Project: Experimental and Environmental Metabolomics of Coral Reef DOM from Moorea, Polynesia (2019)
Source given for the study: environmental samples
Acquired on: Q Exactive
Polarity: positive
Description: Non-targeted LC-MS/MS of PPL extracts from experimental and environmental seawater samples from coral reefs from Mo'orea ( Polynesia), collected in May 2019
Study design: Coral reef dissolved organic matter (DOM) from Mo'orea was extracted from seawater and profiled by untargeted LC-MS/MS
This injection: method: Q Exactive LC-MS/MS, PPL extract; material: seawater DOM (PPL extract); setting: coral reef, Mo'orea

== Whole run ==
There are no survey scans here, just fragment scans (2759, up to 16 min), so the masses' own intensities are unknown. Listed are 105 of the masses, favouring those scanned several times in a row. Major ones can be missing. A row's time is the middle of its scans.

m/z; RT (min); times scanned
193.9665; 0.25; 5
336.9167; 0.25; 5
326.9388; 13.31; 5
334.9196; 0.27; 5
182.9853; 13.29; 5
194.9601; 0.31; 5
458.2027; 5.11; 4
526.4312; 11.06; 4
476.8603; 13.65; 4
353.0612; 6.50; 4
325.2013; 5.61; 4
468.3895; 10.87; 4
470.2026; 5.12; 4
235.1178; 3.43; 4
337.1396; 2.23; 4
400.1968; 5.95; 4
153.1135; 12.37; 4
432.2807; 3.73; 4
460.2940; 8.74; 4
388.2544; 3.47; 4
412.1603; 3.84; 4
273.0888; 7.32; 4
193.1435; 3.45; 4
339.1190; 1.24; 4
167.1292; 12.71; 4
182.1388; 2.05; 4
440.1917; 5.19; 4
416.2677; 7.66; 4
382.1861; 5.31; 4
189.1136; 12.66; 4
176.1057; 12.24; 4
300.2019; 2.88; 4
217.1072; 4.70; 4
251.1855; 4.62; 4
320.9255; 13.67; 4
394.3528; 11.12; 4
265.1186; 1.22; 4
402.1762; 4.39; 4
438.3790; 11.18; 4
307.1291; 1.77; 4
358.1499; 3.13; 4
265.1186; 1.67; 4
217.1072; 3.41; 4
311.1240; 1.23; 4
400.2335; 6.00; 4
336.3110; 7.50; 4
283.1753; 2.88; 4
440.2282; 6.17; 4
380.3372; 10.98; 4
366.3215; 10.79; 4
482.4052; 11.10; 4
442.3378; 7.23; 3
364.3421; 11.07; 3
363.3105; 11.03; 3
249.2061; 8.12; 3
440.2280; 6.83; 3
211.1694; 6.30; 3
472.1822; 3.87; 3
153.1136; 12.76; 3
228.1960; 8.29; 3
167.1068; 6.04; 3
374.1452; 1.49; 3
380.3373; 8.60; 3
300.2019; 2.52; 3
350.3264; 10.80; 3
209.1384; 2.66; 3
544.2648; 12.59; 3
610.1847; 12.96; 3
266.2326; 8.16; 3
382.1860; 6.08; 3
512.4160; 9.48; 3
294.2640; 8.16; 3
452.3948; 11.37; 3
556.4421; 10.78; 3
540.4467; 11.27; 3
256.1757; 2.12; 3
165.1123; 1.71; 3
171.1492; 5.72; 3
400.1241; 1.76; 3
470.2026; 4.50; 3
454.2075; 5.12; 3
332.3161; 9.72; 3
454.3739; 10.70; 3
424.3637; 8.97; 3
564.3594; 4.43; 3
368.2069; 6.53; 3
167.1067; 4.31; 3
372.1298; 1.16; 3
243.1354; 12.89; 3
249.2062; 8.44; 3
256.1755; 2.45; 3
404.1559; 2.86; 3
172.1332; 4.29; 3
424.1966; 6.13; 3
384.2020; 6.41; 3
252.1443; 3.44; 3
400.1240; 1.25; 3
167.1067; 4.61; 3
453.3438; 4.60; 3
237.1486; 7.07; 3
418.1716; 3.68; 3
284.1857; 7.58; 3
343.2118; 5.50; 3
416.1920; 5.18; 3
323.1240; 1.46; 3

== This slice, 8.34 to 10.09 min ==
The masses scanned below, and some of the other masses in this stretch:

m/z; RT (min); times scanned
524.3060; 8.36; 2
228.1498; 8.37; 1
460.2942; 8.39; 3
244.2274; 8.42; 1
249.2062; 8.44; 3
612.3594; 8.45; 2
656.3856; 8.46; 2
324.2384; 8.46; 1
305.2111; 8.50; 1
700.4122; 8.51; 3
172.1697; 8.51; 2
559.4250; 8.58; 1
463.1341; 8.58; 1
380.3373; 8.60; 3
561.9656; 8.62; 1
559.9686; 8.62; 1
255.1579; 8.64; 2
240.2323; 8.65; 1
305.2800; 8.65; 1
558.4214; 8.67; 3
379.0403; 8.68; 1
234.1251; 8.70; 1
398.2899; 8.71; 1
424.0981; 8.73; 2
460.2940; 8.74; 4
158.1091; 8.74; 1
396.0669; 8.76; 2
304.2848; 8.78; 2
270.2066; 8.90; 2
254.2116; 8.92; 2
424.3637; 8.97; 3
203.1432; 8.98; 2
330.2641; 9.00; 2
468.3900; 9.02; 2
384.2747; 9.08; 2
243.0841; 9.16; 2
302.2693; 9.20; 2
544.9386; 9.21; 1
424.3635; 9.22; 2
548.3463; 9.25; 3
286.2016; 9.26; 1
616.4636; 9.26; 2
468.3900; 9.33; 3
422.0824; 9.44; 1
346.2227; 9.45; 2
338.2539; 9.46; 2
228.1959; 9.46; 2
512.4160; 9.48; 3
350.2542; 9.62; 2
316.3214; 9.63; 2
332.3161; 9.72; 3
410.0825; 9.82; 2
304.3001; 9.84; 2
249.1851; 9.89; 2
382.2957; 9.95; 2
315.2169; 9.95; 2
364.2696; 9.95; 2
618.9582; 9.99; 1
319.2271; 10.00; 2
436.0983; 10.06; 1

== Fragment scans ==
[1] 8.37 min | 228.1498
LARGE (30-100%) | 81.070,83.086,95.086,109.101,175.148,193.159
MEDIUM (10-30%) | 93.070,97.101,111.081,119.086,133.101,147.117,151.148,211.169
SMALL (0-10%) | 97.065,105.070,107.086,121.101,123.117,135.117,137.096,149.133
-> Ion formula probably C14H18N3+. Estimated probability 0.76.
Peak assignments:
81.070: C6H9+ (C8H9N3 lost)
83.086: C6H11+ (C8H7N3 lost)
93.070: C7H9+ (C7H9N3 lost)
95.086: C7H11+ (C7H7N3 lost)
97.101: C7H13+ (C7H5N3 lost)
105.070: C8H9+ (C6H9N3 lost)
107.086: C8H11+ (C6H7N3 lost)
109.101: C8H13+ (C6H5N3 lost)
119.086: C9H11+ (C5H7N3 lost)
121.101: C9H13+ (C5H5N3 lost)
123.117: C9H15+ (C5H3N3 lost)
133.101: C10H13+ (C4H5N3 lost)
135.117: C10H15+ (C4H3N3 lost)
147.117: C11H15+ (C3H3N3 lost)

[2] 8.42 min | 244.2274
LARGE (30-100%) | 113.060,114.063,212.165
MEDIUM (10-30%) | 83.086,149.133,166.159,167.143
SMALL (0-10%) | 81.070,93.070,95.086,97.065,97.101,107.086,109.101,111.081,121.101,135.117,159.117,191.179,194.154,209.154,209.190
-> Composition C14H30NO2+; not identified further. This scan alone may not settle the call. Much of the strong signal is not assigned to this ion.

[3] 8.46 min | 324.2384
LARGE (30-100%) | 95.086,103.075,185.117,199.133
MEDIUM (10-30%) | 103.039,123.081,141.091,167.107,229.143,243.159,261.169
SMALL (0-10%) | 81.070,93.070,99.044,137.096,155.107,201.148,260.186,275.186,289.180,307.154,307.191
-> Likely formula C15H30O6 ([M+NH4]+, ion C15H34NO6+). Estimated probability 0.90.
Peak assignments:
81.070: C6H9+
95.086: C7H11+
99.044: C5H7O2+
103.039: C4H7O3+
103.075: C5H11O2+
123.081: C8H11O+
137.096: C9H13O+
141.091: C8H13O2+
155.107: C9H15O2+
167.107: C10H15O2+
229.143: C12H21O4+
243.159: C13H23O4+
260.186: C13H26NO4+
261.169: C13H25O5+
275.186: C14H27O5+

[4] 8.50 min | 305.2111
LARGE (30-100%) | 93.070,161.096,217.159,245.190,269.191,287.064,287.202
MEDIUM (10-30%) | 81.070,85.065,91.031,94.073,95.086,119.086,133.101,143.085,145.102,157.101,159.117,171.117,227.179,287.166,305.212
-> Likely formula C19H28O3 ([M+H]+, ion C19H29O3+). Estimated probability 0.75.
Peak assignments:
81.070: C6H9+
85.065: C5H9O+
93.070: C7H9+
95.086: C7H11+
119.086: C9H11+ (C10H18O3 lost)
133.101: C10H13+ (C9H16O3 lost)
143.085: C11H11+ (C8H18O3 lost)
145.102: C11H13+ (C8H16O3 lost)
157.101: C12H13+ (C7H16O3 lost)
159.117: C12H15+ (C7H14O3 lost)
161.096: C11H13O+ (C8H16O2 lost)
171.117: C13H15+ (C6H14O3 lost)
217.159: C15H21O+ (C4H8O2 lost)
227.179: C17H23+ (C2H6O3 lost)
245.190: C17H25O+ (C2H4O2 lost)
269.191: C19H25O+ (2 H2O lost)
287.202: C19H27O2+ (H2O lost)
305.212: precursor

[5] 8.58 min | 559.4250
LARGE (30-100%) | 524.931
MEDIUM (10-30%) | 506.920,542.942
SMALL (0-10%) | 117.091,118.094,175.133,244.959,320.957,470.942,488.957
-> Composition C27H60NO10+; not identified further. What was isolated is the M+1 isotope of that ion.

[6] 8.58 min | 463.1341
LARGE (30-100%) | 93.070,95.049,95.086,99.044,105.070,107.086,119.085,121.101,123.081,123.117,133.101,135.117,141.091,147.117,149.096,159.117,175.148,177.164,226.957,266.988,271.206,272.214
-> Fragments with one fitting formula: 159.117 C12H15+, 149.096 C10H13O+, 147.117 C11H15+, 141.091 C8H13O2+, 135.117 C10H15+, 133.101 C10H13+, 123.117 C9H15+, 123.081 C8H11O+, 121.101 C9H13+, 119.085 C9H11+, 107.086 C8H11+, 105.070 C8H9+, 99.044 C5H7O2+, 95.086 C7H11+, 95.049 C6H7O+, 93.070 C7H9+. No confident formula. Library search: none.

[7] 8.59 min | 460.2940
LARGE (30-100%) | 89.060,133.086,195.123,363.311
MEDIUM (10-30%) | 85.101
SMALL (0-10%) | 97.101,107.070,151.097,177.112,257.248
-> [M+NH4]+ of C20H42O8S; probably CCCCCCCCCCCCOCCOCCOCCOCCOS(=O)(=O)O or a near isomer. Estimated probability 0.75.
Peak assignments:
85.101: C6H13+
89.060: C4H9O2+
107.070: C4H11O3+
133.086: C6H13O3+
151.097: C6H15O4+
177.112: C8H17O4+
195.123: C8H19O5+
257.248: C16H33O2+
363.311: C20H43O5+ (H3NO3S lost)

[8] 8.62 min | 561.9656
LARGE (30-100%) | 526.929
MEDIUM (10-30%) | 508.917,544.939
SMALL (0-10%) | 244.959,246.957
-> Likely inorganic or metal-containing ion. Estimated probability 0.80.

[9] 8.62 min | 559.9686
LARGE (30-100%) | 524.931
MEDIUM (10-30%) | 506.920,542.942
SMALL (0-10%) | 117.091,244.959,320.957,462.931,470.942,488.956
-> Likely inorganic or metal-containing ion. Estimated probability 0.80.

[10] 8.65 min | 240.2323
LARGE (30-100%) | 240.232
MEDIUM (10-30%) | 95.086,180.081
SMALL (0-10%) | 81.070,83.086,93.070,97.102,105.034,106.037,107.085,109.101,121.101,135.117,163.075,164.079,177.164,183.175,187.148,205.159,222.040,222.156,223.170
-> Ion formula probably C15H30NO+.

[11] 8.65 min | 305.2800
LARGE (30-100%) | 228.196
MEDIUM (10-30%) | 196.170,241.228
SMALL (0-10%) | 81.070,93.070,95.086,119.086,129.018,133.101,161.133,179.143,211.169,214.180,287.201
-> Fragments with one fitting formula: 95.086 C7H11+. Ranked ion formulas (unconfirmed): C16H37N2O3+, score 0.24. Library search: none.

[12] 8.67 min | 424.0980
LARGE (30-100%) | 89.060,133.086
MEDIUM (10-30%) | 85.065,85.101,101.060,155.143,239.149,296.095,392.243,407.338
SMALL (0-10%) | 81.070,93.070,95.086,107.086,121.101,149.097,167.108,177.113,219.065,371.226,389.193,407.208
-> Fragments with one fitting formula: 155.143 C10H19O+, 133.086 C6H13O3+, 121.101 C9H13+, 107.086 C8H11+, 101.060 C5H9O2+, 95.086 C7H11+, 93.070 C7H9+, 89.060 C4H9O2+, 85.101 C6H13+, 85.065 C5H9O+, 81.070 C6H9+. Often a marker: 133.086 (polyethylene glycol unit), 89.060 (polyethylene glycol unit); isomers are possible. Ranked ion formulas (unconfirmed): C13H24NNaO11P+, score 0.11. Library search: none.

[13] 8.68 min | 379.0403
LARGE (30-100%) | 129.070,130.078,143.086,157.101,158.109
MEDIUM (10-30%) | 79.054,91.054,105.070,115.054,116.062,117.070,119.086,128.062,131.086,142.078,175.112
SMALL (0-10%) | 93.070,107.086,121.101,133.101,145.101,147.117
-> Fragments with one fitting formula: 157.101 C12H13+, 147.117 C11H15+, 145.101 C11H13+, 143.086 C11H11+, 133.101 C10H13+, 131.086 C10H11+, 129.070 C10H9+, 121.101 C9H13+, 119.086 C9H11+, 117.070 C9H9+, 115.054 C9H7+, 107.086 C8H11+, 105.070 C8H9+, 93.070 C7H9+, 91.054 C7H7+, 79.054 C6H7+. Often a marker: 91.054 (benzyl or tropylium); isomers are possible. Ranked ion formulas (unconfirmed): C15H16BrN4O3+, score 0.18. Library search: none.

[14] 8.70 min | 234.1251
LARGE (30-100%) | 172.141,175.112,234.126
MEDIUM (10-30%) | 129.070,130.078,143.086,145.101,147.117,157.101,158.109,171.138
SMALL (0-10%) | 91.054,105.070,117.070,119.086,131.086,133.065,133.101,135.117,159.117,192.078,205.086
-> Fragments with one fitting formula: 171.138 C10H19O2+, 159.117 C12H15+, 157.101 C12H13+, 145.101 C11H13+, 143.086 C11H11+, 135.117 C10H15+, 133.101 C10H13+, 131.086 C10H11+, 129.070 C10H9+, 119.086 C9H11+, 117.070 C9H9+, 105.070 C8H9+, 91.054 C7H7+. No confident formula. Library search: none.

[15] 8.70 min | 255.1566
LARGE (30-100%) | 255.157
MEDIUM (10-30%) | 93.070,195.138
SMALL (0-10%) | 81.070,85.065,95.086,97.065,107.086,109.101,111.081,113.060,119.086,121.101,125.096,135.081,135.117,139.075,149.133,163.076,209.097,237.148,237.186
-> Likely formula C12H24O4 ([M+Na]+, ion C12H24NaO4+). Estimated probability 0.73.
Peak assignments:
81.070: C6H9+
85.065: C5H9O+ (C7H15NaO3 lost)
93.070: C7H9+
95.086: C7H11+
97.065: C6H9O+
107.086: C8H11+
109.101: C8H13+
111.081: C7H11O+
113.060: C6H9O2+
119.086: C9H11+
121.101: C9H13+
125.096: C8H13O+
135.081: C9H11O+
135.117: C10H15+
139.075: C8H11O2+
149.133: C11H17+
195.138: C12H19O2+
255.157: precursor

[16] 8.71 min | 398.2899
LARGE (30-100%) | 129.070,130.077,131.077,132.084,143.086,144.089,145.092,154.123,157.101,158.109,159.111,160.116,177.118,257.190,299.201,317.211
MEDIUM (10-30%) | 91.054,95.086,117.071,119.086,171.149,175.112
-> Ion formula probably C22H40NO5+. Estimated probability 0.72.
Peak assignments:
91.054: C7H7+
95.086: C7H11+
117.071: C9H9+
119.086: C9H11+
129.070: C10H9+
130.077: C10H10+•
143.086: C11H11+
154.123: C9H16NO+
157.101: C12H13+
158.109: C12H14+•
175.112: C12H15O+
299.201: C20H27O2+
317.211: C20H29O3+

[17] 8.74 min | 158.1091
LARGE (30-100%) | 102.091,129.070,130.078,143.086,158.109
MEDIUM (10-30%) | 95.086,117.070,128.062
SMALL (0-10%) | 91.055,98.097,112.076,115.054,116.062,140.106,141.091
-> Neutral losses: C2H4 to 130.078. Fragments with one fitting formula: 143.086 C11H11+, 129.070 C10H9+, 117.070 C9H9+, 115.054 C9H7+. No confident formula. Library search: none.

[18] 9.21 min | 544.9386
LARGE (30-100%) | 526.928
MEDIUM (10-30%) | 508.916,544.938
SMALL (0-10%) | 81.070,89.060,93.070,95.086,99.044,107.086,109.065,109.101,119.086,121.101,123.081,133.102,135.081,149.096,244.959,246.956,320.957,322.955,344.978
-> Neutral losses: H2O to 526.928, 2 H2O to 508.916. No confident formula. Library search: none.

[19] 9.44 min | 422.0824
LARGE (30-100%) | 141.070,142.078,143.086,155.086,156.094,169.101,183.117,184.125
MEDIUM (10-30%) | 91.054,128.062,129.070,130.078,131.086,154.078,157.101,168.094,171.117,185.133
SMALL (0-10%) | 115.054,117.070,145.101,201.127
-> Fragments with one fitting formula: 171.117 C13H15+, 169.101 C13H13+, 157.101 C12H13+, 155.086 C12H11+, 145.101 C11H13+, 143.086 C11H11+, 141.070 C11H9+, 131.086 C10H11+, 129.070 C10H9+, 117.070 C9H9+, 115.054 C9H7+, 91.054 C7H7+. Ranked ion formulas (unconfirmed): C23H18Cl2N3O+, score 0.33; C13H22NNaO11P+, score 0.21; C20H21ClNO5S+, score 0.14. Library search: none.

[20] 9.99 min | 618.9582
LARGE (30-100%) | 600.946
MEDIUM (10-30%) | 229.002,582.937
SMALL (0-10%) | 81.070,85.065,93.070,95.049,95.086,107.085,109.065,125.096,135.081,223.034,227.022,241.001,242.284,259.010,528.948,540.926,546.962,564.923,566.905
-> Neutral losses: 2 H2O to 582.937. Fragments with one fitting formula: 107.085 C8H11+, 93.070 C7H9+. No confident formula. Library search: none.

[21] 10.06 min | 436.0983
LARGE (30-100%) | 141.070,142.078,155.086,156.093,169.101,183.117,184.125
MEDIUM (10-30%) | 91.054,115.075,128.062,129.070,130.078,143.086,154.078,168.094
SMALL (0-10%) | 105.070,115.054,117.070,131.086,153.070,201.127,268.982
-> Fragments with one fitting formula: 169.101 C13H13+, 155.086 C12H11+, 143.086 C11H11+, 141.070 C11H9+, 131.086 C10H11+, 129.070 C10H9+, 117.070 C9H9+, 115.075 C6H11O2+, 115.054 C9H7+, 105.070 C8H9+, 91.054 C7H7+. Ranked ion formulas (unconfirmed): C18H18N3O10+, score 0.30. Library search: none.

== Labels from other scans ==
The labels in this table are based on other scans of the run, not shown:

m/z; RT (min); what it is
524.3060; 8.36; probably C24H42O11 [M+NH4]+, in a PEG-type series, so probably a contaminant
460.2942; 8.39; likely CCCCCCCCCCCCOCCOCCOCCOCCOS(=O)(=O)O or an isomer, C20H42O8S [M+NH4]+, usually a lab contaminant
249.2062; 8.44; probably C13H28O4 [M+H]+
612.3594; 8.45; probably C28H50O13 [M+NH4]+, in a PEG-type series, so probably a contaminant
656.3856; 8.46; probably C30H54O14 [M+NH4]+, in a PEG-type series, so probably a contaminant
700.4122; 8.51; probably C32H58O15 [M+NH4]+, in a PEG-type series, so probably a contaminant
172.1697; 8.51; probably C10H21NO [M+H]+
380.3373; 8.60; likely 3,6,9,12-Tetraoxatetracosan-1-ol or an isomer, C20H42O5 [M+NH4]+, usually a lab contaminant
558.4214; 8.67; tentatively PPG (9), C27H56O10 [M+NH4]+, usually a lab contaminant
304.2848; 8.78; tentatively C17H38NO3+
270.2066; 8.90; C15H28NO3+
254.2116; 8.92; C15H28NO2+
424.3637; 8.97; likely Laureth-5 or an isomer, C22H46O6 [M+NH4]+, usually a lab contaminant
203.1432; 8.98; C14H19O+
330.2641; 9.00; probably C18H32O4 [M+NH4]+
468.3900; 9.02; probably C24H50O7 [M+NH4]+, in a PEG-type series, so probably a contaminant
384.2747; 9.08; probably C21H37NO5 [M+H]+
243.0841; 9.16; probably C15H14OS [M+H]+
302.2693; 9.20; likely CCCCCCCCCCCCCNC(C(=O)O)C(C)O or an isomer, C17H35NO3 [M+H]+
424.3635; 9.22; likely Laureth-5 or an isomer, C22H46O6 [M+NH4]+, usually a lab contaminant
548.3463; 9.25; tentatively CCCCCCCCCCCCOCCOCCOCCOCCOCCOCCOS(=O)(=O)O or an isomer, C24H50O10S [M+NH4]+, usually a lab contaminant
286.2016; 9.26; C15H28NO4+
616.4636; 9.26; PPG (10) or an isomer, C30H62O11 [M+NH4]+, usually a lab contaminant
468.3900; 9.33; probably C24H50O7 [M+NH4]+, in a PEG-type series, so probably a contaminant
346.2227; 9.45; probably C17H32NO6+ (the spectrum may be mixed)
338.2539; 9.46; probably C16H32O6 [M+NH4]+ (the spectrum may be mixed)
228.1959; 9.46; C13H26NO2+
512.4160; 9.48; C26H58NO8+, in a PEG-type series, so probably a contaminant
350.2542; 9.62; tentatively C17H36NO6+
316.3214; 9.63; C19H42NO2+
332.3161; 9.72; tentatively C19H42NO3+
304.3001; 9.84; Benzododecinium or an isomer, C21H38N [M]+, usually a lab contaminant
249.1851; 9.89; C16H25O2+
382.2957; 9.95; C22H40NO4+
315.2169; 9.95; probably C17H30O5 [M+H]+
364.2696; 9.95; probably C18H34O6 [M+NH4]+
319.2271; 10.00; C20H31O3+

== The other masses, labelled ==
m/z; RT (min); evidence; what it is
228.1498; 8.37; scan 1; tentatively C14H18N3+
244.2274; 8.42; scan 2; probably C14H30NO2+ (the spectrum may be mixed)
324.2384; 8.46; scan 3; probably C15H30O6 [M+NH4]+
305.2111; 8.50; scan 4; probably C19H28O3 [M+H]+
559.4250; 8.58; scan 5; perhaps an isotope peak of C27H60NO10+
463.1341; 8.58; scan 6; no label
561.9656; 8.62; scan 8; probably an inorganic or metal-containing ion
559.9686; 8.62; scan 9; probably an inorganic or metal-containing ion
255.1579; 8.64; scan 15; probably C12H24O4 [M+Na]+
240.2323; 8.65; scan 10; tentatively C15H30NO+
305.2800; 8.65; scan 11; no label
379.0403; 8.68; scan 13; no label
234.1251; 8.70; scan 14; no label
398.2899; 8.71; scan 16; tentatively C22H40NO5+
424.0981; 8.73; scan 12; no label
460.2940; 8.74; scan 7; likely CCCCCCCCCCCCOCCOCCOCCOCCOS(=O)(=O)O or an isomer, C20H42O8S [M+NH4]+, usually a lab contaminant
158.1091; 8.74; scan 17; no label
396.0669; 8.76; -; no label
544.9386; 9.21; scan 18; no label
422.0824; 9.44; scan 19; no label
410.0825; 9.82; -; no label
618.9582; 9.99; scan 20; no label
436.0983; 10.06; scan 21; no label